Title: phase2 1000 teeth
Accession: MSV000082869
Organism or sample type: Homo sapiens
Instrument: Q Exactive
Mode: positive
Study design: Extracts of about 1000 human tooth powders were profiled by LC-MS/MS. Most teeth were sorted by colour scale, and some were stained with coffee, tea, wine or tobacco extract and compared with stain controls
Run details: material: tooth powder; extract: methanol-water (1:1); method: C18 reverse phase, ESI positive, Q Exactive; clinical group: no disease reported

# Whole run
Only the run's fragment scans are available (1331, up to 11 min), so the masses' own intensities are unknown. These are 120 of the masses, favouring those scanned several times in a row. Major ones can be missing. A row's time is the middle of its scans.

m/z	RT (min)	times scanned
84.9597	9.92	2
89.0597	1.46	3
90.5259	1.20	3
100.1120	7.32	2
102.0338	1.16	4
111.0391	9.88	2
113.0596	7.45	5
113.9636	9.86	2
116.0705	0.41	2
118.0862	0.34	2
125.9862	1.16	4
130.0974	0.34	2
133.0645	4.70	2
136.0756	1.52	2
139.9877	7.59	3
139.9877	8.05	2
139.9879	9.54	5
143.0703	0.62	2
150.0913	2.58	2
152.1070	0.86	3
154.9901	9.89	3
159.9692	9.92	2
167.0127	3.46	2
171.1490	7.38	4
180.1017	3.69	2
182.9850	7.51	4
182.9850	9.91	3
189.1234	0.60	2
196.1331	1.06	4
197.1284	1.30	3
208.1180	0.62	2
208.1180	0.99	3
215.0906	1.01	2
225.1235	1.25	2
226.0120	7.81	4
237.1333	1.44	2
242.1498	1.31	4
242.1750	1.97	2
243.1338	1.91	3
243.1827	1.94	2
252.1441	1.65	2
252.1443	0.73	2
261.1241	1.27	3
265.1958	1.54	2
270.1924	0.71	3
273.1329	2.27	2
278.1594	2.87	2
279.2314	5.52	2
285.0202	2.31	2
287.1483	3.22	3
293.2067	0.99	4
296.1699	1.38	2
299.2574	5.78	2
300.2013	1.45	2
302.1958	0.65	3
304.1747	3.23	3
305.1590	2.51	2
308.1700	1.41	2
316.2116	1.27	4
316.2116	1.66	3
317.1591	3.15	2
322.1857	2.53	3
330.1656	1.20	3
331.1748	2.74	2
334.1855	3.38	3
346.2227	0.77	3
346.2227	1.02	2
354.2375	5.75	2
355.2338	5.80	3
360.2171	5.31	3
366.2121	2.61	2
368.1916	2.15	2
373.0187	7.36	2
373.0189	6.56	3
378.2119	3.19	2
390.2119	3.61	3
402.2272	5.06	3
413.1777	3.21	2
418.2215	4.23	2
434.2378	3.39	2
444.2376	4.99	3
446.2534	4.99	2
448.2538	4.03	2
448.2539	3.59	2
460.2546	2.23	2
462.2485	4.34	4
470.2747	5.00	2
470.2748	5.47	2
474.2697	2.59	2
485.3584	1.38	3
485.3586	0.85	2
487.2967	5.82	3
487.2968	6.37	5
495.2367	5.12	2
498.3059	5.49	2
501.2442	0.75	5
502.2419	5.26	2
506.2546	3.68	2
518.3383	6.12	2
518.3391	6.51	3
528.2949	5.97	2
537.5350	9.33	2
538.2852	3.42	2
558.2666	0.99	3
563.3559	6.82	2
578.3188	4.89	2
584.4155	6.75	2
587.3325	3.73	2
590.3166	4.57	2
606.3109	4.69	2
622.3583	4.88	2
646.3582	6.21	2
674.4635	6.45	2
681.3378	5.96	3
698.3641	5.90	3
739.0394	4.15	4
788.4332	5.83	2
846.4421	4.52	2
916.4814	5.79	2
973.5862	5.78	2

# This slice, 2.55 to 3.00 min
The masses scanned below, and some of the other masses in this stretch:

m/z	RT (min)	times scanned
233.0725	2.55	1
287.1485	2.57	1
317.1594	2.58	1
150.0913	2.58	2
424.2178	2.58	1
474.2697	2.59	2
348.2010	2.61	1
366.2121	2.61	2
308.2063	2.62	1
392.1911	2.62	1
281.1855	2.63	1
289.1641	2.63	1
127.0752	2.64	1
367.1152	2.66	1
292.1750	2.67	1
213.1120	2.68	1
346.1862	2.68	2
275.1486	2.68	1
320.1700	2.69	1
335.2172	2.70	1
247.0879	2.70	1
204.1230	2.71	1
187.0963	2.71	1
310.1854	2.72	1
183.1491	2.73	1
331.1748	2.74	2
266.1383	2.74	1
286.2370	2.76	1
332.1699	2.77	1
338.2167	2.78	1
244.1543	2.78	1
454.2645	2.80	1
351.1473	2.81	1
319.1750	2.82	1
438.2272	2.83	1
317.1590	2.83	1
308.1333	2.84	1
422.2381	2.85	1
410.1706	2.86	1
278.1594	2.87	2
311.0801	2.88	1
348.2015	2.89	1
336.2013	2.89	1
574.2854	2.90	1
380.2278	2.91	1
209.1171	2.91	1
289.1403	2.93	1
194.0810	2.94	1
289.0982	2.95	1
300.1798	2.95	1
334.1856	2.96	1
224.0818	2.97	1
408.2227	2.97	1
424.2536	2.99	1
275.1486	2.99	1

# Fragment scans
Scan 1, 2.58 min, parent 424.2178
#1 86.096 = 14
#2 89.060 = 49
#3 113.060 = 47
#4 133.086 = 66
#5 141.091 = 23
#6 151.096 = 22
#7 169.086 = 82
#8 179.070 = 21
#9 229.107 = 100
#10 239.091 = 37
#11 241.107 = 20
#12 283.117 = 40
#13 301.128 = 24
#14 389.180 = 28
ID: C18H34NO10+; most likely C18H30O10 as [M+NH4]+. No structure assigned.
Peaks:
m/z 89.060 C4H9O2+
m/z 113.060 C6H9O2+
m/z 133.086 C6H13O3+
m/z 141.091 C8H13O2+
m/z 151.096 C6H15O4+
m/z 169.086 C9H13O3+
m/z 179.070 C10H11O3+
m/z 229.107 C11H17O5+
m/z 389.180 C18H29O9+

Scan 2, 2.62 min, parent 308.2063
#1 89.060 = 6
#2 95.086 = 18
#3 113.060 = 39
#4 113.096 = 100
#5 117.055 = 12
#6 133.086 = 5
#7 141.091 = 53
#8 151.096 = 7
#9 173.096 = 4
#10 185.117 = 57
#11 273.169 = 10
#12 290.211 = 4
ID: Best ion formula, uncertain: C14H30NO6+.
Peaks:
m/z 89.060 C4H9O2+
m/z 95.086 C7H11+
m/z 113.060 C6H9O2+
m/z 113.096 C7H13O+
m/z 117.055 C5H9O3+
m/z 133.086 C6H13O3+
m/z 141.091 C8H13O2+
m/z 151.096 C6H15O4+
m/z 273.169 C14H25O5+

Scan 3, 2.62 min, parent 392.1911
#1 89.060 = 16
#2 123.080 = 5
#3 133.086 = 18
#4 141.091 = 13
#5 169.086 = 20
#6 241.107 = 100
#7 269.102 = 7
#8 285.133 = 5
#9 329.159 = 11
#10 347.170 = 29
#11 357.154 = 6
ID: Best formula C17H26O9 as [M+NH4]+; not identified further.
Peaks:
m/z 89.060 C4H9O2+
m/z 123.080 C8H11O+
m/z 133.086 C6H13O3+
m/z 141.091 C8H13O2+
m/z 169.086 C9H13O3+
m/z 241.107 C12H17O5+
m/z 285.133 C14H21O6+
m/z 329.159 C16H25O7+
m/z 347.170 C16H27O8+
m/z 357.154 C17H25O8+

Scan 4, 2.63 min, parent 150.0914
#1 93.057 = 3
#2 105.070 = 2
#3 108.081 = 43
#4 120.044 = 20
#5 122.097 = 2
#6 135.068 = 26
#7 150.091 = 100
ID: Likely 1-[4-(methylamino)phenyl]ethanone, CNc1ccc(C(C)=O)cc1 (C9H11NO, [M+H]+).
Peaks:
m/z 105.070 C8H9+
m/z 108.081 C7H10N+
m/z 120.044 C7H6NO+
m/z 122.097 C8H12N+
m/z 135.068 C8H9NO+•
m/z 150.091 C9H12NO+ precursor
Candidates for C9H11NO [M+H]+, with the chance of each:
1-[4-(methylamino)phenyl]ethanone, CNc1ccc(C(C)=O)cc1 0.76
(3-acetylphenyl)-methanidylazanium, [CH2-][NH2+]c1cccc(C(C)=O)c1 0.04
none of these 0.20

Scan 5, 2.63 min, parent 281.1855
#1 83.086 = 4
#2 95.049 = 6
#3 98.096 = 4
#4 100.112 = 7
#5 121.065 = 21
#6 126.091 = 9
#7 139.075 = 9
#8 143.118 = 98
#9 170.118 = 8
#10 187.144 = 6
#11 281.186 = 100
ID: The ion is C15H25N2O3+.
Peaks:
m/z 83.086 C6H11+
m/z 95.049 C6H7O+
m/z 98.096 C6H12N+
m/z 100.112 C6H14N+
m/z 121.065 C8H9O+
m/z 126.091 C7H12NO+
m/z 139.075 C8H11O2+
m/z 143.118 C7H15N2O+
m/z 170.118 C9H16NO2+
m/z 187.144 C9H19N2O2+
m/z 281.186 C15H25N2O3+ precursor

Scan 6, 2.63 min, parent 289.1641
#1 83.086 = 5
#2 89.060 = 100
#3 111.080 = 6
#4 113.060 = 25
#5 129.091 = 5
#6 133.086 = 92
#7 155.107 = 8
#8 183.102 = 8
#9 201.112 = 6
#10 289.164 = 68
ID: Best ion formula, uncertain: C14H25O6+. A better scan would help confirm this.
Peaks:
m/z 83.086 C6H11+
m/z 89.060 C4H9O2+
m/z 111.080 C7H11O+
m/z 113.060 C6H9O2+
m/z 129.091 C7H13O2+
m/z 133.086 C6H13O3+
m/z 155.107 C9H15O2+
m/z 183.102 C10H15O3+
m/z 201.112 C10H17O4+
m/z 289.164 C14H25O6+ precursor
Candidates for C14H24O6 [M+H]+, with the chance of each:
O=C(OCC1CCC(O)C(O)C1)C1CCC(O)C(O)C1 0.09
CCC(C)(C)C(O)OC(C)(C)C(=O)OC1CCOC1=O 0.03
none of these 0.88

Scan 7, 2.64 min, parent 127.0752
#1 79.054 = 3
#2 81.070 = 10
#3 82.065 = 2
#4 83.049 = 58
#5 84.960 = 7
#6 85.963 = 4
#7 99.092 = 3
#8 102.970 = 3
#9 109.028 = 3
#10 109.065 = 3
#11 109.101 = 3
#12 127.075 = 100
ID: The ion is C7H11O2+.
Peaks:
m/z 79.054 C6H7+
m/z 81.070 C6H9+
m/z 83.049 C5H7O+
m/z 109.065 C7H9O+
m/z 127.075 C7H11O2+ precursor
Candidates for C7H10O2 [M+H]+, with the chance of each:
5-methyl-3-oxohex-4-enal, CC(C)=CC(=O)CC=O 0.12
ethenyl 3-methylbut-2-enoate, C=COC(=O)C=C(C)C 0.08
none of these 0.80

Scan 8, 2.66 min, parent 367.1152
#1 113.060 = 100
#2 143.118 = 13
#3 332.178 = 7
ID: Small ions: 143.118 C7H15N2O+, 113.060 C6H9O2+. No confident formula. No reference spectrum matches.

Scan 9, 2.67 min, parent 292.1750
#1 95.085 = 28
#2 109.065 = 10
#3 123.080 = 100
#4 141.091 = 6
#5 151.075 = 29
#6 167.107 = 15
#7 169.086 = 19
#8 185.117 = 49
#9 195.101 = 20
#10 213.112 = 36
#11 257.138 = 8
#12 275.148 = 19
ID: C13H26NO6+; most likely C13H22O6 as [M+NH4]+. No structure assigned.
Peaks:
m/z 95.085 C7H11+
m/z 109.065 C7H9O+
m/z 123.080 C8H11O+
m/z 141.091 C8H13O2+
m/z 151.075 C9H11O2+
m/z 167.107 C10H15O2+
m/z 185.117 C10H17O3+
m/z 195.101 C11H15O3+
m/z 213.112 C11H17O4+
m/z 257.138 C13H21O5+
m/z 275.148 C13H23O6+

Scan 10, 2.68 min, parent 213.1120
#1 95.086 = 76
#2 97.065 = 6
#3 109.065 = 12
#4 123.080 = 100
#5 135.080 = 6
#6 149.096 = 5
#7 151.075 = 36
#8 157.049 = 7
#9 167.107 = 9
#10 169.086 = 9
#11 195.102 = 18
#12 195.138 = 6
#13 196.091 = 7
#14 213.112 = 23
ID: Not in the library, but it fragments like Cantharidin (CC12C(=O)OC(=O)C1(C)C1CCC2O1) offset by +16.0313 = +CH4. (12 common, 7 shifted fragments) Likely C11H16O4, observed as [M+H]+. The link is tentative.
Peaks:
m/z 95.086 C7H11+
m/z 109.065 C7H9O+
m/z 123.080 C8H11O+
m/z 149.096 C10H13O+
m/z 151.075 C9H11O2+
m/z 167.107 C10H15O2+
m/z 169.086 C9H13O3+
m/z 195.102 C11H15O3+
m/z 213.112 C11H17O4+ precursor

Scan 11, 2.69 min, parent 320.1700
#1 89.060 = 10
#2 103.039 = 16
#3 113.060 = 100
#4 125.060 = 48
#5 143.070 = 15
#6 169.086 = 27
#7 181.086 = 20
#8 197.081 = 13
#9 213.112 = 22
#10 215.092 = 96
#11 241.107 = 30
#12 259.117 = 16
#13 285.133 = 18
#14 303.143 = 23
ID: C14H26NO7+; most likely C14H22O7 as [M+NH4]+. No structure assigned.
Peaks:
m/z 89.060 C4H9O2+
m/z 103.039 C4H7O3+
m/z 113.060 C6H9O2+
m/z 125.060 C7H9O2+
m/z 143.070 C7H11O3+
m/z 169.086 C9H13O3+
m/z 213.112 C11H17O4+
m/z 215.092 C10H15O5+
m/z 241.107 C12H17O5+
m/z 259.117 C12H19O6+
m/z 285.133 C14H21O6+
m/z 303.143 C14H23O7+

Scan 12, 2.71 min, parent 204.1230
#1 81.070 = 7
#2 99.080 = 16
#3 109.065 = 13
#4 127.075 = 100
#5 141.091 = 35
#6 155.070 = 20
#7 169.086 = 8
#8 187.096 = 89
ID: The ion is C9H18NO4+.
Peaks:
m/z 81.070 C6H9+
m/z 99.080 C6H11O+
m/z 109.065 C7H9O+
m/z 127.075 C7H11O2+
m/z 141.091 C8H13O2+
m/z 155.070 C8H11O3+
m/z 169.086 C9H13O3+
m/z 187.096 C9H15O4+

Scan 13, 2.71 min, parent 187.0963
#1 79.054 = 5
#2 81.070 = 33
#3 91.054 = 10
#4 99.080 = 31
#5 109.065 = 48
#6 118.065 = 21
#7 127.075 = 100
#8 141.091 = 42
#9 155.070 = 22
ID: The ion is C9H15O4+.
Peaks:
m/z 79.054 C6H7+
m/z 81.070 C6H9+
m/z 91.054 C7H7+
m/z 99.080 C6H11O+
m/z 109.065 C7H9O+
m/z 127.075 C7H11O2+
m/z 141.091 C8H13O2+
m/z 155.070 C8H11O3+

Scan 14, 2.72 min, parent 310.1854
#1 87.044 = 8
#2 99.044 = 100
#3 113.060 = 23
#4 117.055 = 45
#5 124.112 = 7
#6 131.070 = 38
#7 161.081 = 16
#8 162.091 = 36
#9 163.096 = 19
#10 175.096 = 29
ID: Best ion formula, uncertain: C13H28NO7+.
Peaks:
m/z 87.044 C4H7O2+
m/z 99.044 C5H7O2+
m/z 113.060 C6H9O2+
m/z 117.055 C5H9O3+
m/z 124.112 C8H14N+
m/z 131.070 C6H11O3+
m/z 161.081 C7H13O4+
m/z 162.091 C10H12NO+
m/z 163.096 C7H15O4+
m/z 175.096 C8H15O4+

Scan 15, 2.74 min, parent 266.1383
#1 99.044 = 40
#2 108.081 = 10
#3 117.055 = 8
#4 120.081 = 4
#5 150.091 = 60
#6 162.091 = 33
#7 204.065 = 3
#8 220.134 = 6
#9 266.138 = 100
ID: The ion is C14H20NO4+.
Peaks:
m/z 99.044 C5H7O2+
m/z 108.081 C7H10N+
m/z 117.055 C5H9O3+
m/z 120.081 C8H10N+
m/z 150.091 C9H12NO+
m/z 162.091 C10H12NO+
m/z 204.065 C11H10NO3+
m/z 220.134 C13H18NO2+
m/z 266.138 C14H20NO4+ precursor

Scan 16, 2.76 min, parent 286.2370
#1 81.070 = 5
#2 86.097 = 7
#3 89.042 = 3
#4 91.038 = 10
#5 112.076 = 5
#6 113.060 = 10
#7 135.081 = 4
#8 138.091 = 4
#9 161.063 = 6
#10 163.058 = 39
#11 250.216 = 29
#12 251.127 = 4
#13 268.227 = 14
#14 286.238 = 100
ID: Best ion formula, uncertain: C16H32NO3+.
Peaks:
m/z 81.070 C6H9+
m/z 86.097 C5H12N+
m/z 112.076 C6H10NO+
m/z 113.060 C6H9O2+
m/z 135.081 C9H11O+
m/z 138.091 C8H12NO+
m/z 250.216 C16H28NO+
m/z 268.227 C16H30NO2+
m/z 286.238 C16H32NO3+ precursor

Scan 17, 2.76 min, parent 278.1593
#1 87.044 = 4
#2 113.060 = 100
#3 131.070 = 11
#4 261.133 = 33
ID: The ion is C12H24NO6+.
Peaks:
m/z 87.044 C4H7O2+
m/z 113.060 C6H9O2+
m/z 131.070 C6H11O3+
m/z 261.133 C12H21O6+

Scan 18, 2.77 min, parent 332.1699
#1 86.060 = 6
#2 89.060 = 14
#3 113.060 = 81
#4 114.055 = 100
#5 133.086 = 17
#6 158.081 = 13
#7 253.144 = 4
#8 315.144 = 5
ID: Best ion formula, uncertain: C15H26NO7+. This ion alone may not settle the call.
Peaks:
m/z 86.060 C4H8NO+
m/z 89.060 C4H9O2+
m/z 113.060 C6H9O2+
m/z 114.055 C5H8NO2+
m/z 133.086 C6H13O3+
m/z 158.081 C7H12NO3+
m/z 253.144 C14H21O4+
m/z 315.144 C15H23O7+

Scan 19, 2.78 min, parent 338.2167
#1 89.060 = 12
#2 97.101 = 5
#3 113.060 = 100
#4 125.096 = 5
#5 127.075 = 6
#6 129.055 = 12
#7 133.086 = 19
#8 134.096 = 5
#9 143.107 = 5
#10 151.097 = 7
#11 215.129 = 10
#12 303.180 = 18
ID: C15H32NO7+; most likely C15H28O7 as [M+NH4]+. No structure assigned.
Peaks:
m/z 89.060 C4H9O2+
m/z 97.101 C7H13+
m/z 113.060 C6H9O2+
m/z 125.096 C8H13O+
m/z 127.075 C7H11O2+
m/z 129.055 C6H9O3+
m/z 133.086 C6H13O3+
m/z 143.107 C8H15O2+
m/z 151.097 C6H15O4+
m/z 303.180 C15H27O6+

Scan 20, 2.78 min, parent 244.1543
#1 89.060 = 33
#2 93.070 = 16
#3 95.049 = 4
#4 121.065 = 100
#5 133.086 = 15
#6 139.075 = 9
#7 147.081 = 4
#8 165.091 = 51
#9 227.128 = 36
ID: The ion is C12H22NO4+. Likely class: Phenol ethers.
Peaks:
m/z 89.060 C4H9O2+
m/z 93.070 C7H9+
m/z 95.049 C6H7O+
m/z 121.065 C8H9O+
m/z 133.086 C6H13O3+
m/z 139.075 C8H11O2+
m/z 147.081 C10H11O+
m/z 165.091 C10H13O2+
m/z 227.128 C12H19O4+

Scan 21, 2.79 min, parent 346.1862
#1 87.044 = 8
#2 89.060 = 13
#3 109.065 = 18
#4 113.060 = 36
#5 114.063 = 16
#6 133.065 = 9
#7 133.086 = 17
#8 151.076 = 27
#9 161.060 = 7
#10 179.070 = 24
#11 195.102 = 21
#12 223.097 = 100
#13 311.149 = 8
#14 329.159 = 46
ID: C16H28NO7+; most likely C16H24O7 as [M+NH4]+. No structure assigned.
Peaks:
m/z 87.044 C4H7O2+
m/z 89.060 C4H9O2+
m/z 109.065 C7H9O+
m/z 113.060 C6H9O2+
m/z 133.065 C9H9O+
m/z 133.086 C6H13O3+
m/z 151.076 C9H11O2+
m/z 161.060 C10H9O2+
m/z 179.070 C10H11O3+
m/z 195.102 C11H15O3+
m/z 311.149 C16H23O6+
m/z 329.159 C16H25O7+

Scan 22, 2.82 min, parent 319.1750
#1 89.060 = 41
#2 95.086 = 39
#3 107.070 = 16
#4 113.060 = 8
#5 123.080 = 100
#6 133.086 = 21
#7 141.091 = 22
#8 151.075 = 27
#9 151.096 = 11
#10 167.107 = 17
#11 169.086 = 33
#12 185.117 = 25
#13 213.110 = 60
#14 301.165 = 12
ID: The ion is C15H27O7+.
Peaks:
m/z 89.060 C4H9O2+
m/z 95.086 C7H11+
m/z 107.070 C4H11O3+
m/z 113.060 C6H9O2+
m/z 123.080 C8H11O+
m/z 133.086 C6H13O3+
m/z 141.091 C8H13O2+
m/z 151.075 C9H11O2+
m/z 151.096 C6H15O4+
m/z 167.107 C10H15O2+
m/z 169.086 C9H13O3+
m/z 185.117 C10H17O3+
m/z 301.165 C15H25O6+

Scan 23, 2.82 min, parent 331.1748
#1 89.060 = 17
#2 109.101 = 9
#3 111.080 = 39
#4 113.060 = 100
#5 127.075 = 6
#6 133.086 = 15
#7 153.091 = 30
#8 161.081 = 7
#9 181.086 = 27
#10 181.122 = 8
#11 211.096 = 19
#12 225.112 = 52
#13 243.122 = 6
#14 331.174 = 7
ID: Best ion formula, uncertain: C16H27O7+.
Peaks:
m/z 89.060 C4H9O2+
m/z 109.101 C8H13+
m/z 111.080 C7H11O+
m/z 113.060 C6H9O2+
m/z 127.075 C7H11O2+
m/z 133.086 C6H13O3+
m/z 153.091 C9H13O2+
m/z 161.081 C7H13O4+
m/z 181.086 C10H13O3+
m/z 181.122 C11H17O2+
m/z 211.096 C11H15O4+
m/z 225.112 C12H17O4+
m/z 243.122 C12H19O5+
m/z 331.174 C16H27O7+ precursor

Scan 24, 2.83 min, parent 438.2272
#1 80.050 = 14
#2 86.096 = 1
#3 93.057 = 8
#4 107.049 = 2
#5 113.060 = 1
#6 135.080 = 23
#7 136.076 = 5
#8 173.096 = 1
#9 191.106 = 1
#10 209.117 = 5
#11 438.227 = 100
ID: C26H32NO5+; most likely C26H32NO5 as [M]+. No structure assigned. Likely class: Benzene and substituted derivatives.
Peaks:
m/z 80.050 C5H6N+
m/z 86.096 C5H12N+
m/z 93.057 C6H7N+•
m/z 107.049 C7H7O+
m/z 113.060 C6H9O2+
m/z 135.080 C9H11O+
m/z 136.076 C8H10NO+
m/z 173.096 C12H13O+
m/z 191.106 C12H15O2+
m/z 209.117 C12H17O3+
m/z 438.227 C26H32NO5+ precursor
Candidates for C26H32NO5 [M]+, with the chance of each:
CC(C)(c1ccc(OCC(O)CO)cc1)c1ccc(OCC(O)C[n+]2ccccc2)cc1 (in silico) 0.20
none of these 0.80

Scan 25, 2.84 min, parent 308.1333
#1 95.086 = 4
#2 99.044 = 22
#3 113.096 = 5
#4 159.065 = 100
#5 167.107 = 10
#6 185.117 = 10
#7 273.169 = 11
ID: C12H22NO8+; most likely C12H18O8 as [M+NH4]+. No structure assigned.
Peaks:
m/z 95.086 C7H11+
m/z 99.044 C5H7O2+
m/z 113.096 C7H13O+
m/z 159.065 C7H11O4+
m/z 167.107 C10H15O2+
m/z 185.117 C10H17O3+
Candidates for C12H18O8 [M+NH4]+, with the chance of each:
2,3-diacetyloxypropyl 2-acetyloxypropanoate, CC(=O)OCC(COC(=O)C(C)OC(C)=O)OC(C)=O 0.11
2-(3-acetyloxypropanoyloxy)ethyl 3-acetyloxypropanoate, CC(=O)OCCC(=O)OCCOC(=O)CCOC(C)=O 0.08
CC(=O)OCC(COC(C)=O)OC(=O)C(C)OC(C)=O (in silico) 0.03
5-(1,3-diacetyloxypropan-2-yloxy)-5-oxopentanoic acid, CC(=O)OCC(COC(C)=O)OC(=O)CCCC(=O)O 0.03
none of these 0.75

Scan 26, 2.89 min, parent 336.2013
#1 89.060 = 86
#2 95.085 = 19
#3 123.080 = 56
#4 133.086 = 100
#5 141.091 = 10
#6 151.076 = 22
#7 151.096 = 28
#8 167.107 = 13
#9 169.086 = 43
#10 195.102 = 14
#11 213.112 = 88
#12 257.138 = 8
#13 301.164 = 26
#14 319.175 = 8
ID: C15H30NO7+; most likely C15H26O7 as [M+NH4]+. No structure assigned.
Peaks:
m/z 89.060 C4H9O2+
m/z 95.085 C7H11+
m/z 123.080 C8H11O+
m/z 133.086 C6H13O3+
m/z 141.091 C8H13O2+
m/z 151.076 C9H11O2+
m/z 151.096 C6H15O4+
m/z 167.107 C10H15O2+
m/z 169.086 C9H13O3+
m/z 257.138 C13H21O5+
m/z 301.164 C15H25O6+
m/z 319.175 C15H27O7+

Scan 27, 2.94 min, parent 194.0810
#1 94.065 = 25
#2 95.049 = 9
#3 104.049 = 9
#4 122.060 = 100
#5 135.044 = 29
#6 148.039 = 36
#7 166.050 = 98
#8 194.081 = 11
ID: C10H12NO3+; most likely C10H11NO3 as [M+H]+. No structure assigned.
Peaks:
m/z 94.065 C6H8N+
m/z 95.049 C6H7O+
m/z 104.049 C7H6N+
m/z 122.060 C7H8NO+
m/z 135.044 C8H7O2+
m/z 148.039 C8H6NO2+
m/z 166.050 C8H8NO3+
m/z 194.081 C10H12NO3+ precursor

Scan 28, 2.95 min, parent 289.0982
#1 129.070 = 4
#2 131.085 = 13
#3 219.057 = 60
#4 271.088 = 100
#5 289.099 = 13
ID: C16H18O3P+; most likely C16H17O3P as [M+H]+. No structure assigned. Likely class: Benzene and substituted derivatives.
Peaks:
m/z 129.070 C10H9+
m/z 131.085 C10H11+
m/z 289.099 C16H18O3P+ precursor
Candidates for C16H17O3P [M+H]+, with the chance of each:
3-diphenylphosphoryl-2-methylpropanoic acid, CC(CP(=O)(c1ccccc1)c1ccccc1)C(=O)O 0.17
2-diphenylphosphorylbutanoic acid, CCC(C(=O)O)P(=O)(c1ccccc1)c1ccccc1 0.12
2-diphenylphosphoryl-1-[(2S)-oxiran-2-yl]ethanol, O=P(CC(O)C1CO1)(c1ccccc1)c1ccccc1 0.08
4-diphenylphosphorylbut-3-ene-1,2-diol, O=P(C=CC(O)CO)(c1ccccc1)c1ccccc1 0.07
none of these 0.56

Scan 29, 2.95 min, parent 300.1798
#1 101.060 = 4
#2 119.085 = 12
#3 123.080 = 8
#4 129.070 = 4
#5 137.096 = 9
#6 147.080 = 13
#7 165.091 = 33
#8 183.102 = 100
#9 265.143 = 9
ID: C15H26NO5+; most likely C15H22O5 as [M+NH4]+. No structure assigned.
Peaks:
m/z 101.060 C5H9O2+
m/z 119.085 C9H11+
m/z 123.080 C8H11O+
m/z 129.070 C10H9+
m/z 137.096 C9H13O+
m/z 147.080 C10H11O+
m/z 165.091 C10H13O2+
m/z 183.102 C10H15O3+
m/z 265.143 C15H21O4+

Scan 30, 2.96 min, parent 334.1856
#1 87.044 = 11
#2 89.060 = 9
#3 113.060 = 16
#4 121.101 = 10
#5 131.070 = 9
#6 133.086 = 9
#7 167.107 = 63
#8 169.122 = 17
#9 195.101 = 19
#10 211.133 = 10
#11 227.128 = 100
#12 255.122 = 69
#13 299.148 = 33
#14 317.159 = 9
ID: C15H28NO7+; most likely C15H24O7 as [M+NH4]+. No structure assigned.
Peaks:
m/z 87.044 C4H7O2+
m/z 89.060 C4H9O2+
m/z 113.060 C6H9O2+
m/z 121.101 C9H13+
m/z 131.070 C6H11O3+
m/z 133.086 C6H13O3+
m/z 167.107 C10H15O2+
m/z 169.122 C10H17O2+
m/z 211.133 C12H19O3+
m/z 227.128 C12H19O4+
m/z 255.122 C13H19O5+
m/z 299.148 C15H23O6+
m/z 317.159 C15H25O7+

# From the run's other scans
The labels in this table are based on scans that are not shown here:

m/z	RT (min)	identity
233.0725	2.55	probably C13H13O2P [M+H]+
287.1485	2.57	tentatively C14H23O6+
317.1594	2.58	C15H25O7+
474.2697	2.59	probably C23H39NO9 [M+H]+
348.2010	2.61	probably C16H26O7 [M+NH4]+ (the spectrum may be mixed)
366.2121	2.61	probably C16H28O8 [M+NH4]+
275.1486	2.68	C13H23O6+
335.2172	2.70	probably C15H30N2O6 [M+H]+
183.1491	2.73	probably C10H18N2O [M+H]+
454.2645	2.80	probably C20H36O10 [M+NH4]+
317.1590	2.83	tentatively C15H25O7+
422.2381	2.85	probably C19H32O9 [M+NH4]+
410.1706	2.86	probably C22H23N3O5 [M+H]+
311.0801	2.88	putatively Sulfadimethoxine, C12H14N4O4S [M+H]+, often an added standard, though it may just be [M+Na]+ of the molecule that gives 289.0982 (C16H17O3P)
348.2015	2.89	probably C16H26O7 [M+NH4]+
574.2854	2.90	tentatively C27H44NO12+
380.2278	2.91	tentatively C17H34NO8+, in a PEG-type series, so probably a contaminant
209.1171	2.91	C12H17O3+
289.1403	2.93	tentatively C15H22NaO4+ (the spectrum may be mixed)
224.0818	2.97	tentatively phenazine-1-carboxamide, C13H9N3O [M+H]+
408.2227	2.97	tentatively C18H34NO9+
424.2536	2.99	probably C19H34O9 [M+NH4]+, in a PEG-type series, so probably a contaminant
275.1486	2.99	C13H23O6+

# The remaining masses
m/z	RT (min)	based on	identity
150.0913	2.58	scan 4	likely 1-[4-(methylamino)phenyl]ethanone, C9H11NO [M+H]+
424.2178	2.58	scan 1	probably C18H30O10 [M+NH4]+
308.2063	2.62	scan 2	tentatively C14H30NO6+
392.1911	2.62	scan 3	probably C17H26O9 [M+NH4]+
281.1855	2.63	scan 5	C15H25N2O3+
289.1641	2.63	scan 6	tentatively C14H25O6+
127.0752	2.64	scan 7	C7H11O2+
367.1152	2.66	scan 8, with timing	probably [M+K]+ of the molecule that gives 346.1862 (C16H24O7)
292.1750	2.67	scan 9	probably C13H22O6 [M+NH4]+, in a PEG-type series, so probably a contaminant
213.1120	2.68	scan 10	probably C11H16O4 [M+H]+
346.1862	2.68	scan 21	probably C16H24O7 [M+NH4]+
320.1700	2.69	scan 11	probably C14H22O7 [M+NH4]+
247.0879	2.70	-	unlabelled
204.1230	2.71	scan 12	C9H18NO4+
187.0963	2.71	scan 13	C9H15O4+
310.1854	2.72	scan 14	tentatively C13H28NO7+
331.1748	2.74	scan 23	tentatively C16H27O7+
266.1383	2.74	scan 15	C14H20NO4+
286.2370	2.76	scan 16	tentatively C16H32NO3+
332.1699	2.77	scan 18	tentatively C15H26NO7+
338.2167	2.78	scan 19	probably C15H28O7 [M+NH4]+
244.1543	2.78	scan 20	C12H22NO4+
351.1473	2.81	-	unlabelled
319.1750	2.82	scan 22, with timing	probably [M+H]+ of the molecule that gives 336.2013 (C15H26O7), in a PEG-type series, so probably a contaminant
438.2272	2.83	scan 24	probably C26H32NO5 [M]+
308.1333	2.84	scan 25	probably C12H18O8 [M+NH4]+
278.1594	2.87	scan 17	C12H24NO6+
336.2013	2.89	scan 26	probably C15H26O7 [M+NH4]+, in a PEG-type series, so probably a contaminant
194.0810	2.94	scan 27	probably C10H11NO3 [M+H]+
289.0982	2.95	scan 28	probably C16H17O3P [M+H]+
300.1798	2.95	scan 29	probably C15H22O5 [M+NH4]+
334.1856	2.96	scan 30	probably C15H24O7 [M+NH4]+

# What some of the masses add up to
- At 2.68 min, 2 masses probably come from one molecule, C16H24O7: 346.1862 [M+NH4]+ and 367.1152 [M+K]+.
- At 2.89 min, 2 masses probably come from one molecule, C15H26O7, in a PEG-type series, so probably a contaminant: 336.2013 [M+NH4]+ and 319.1750 [M+H]+.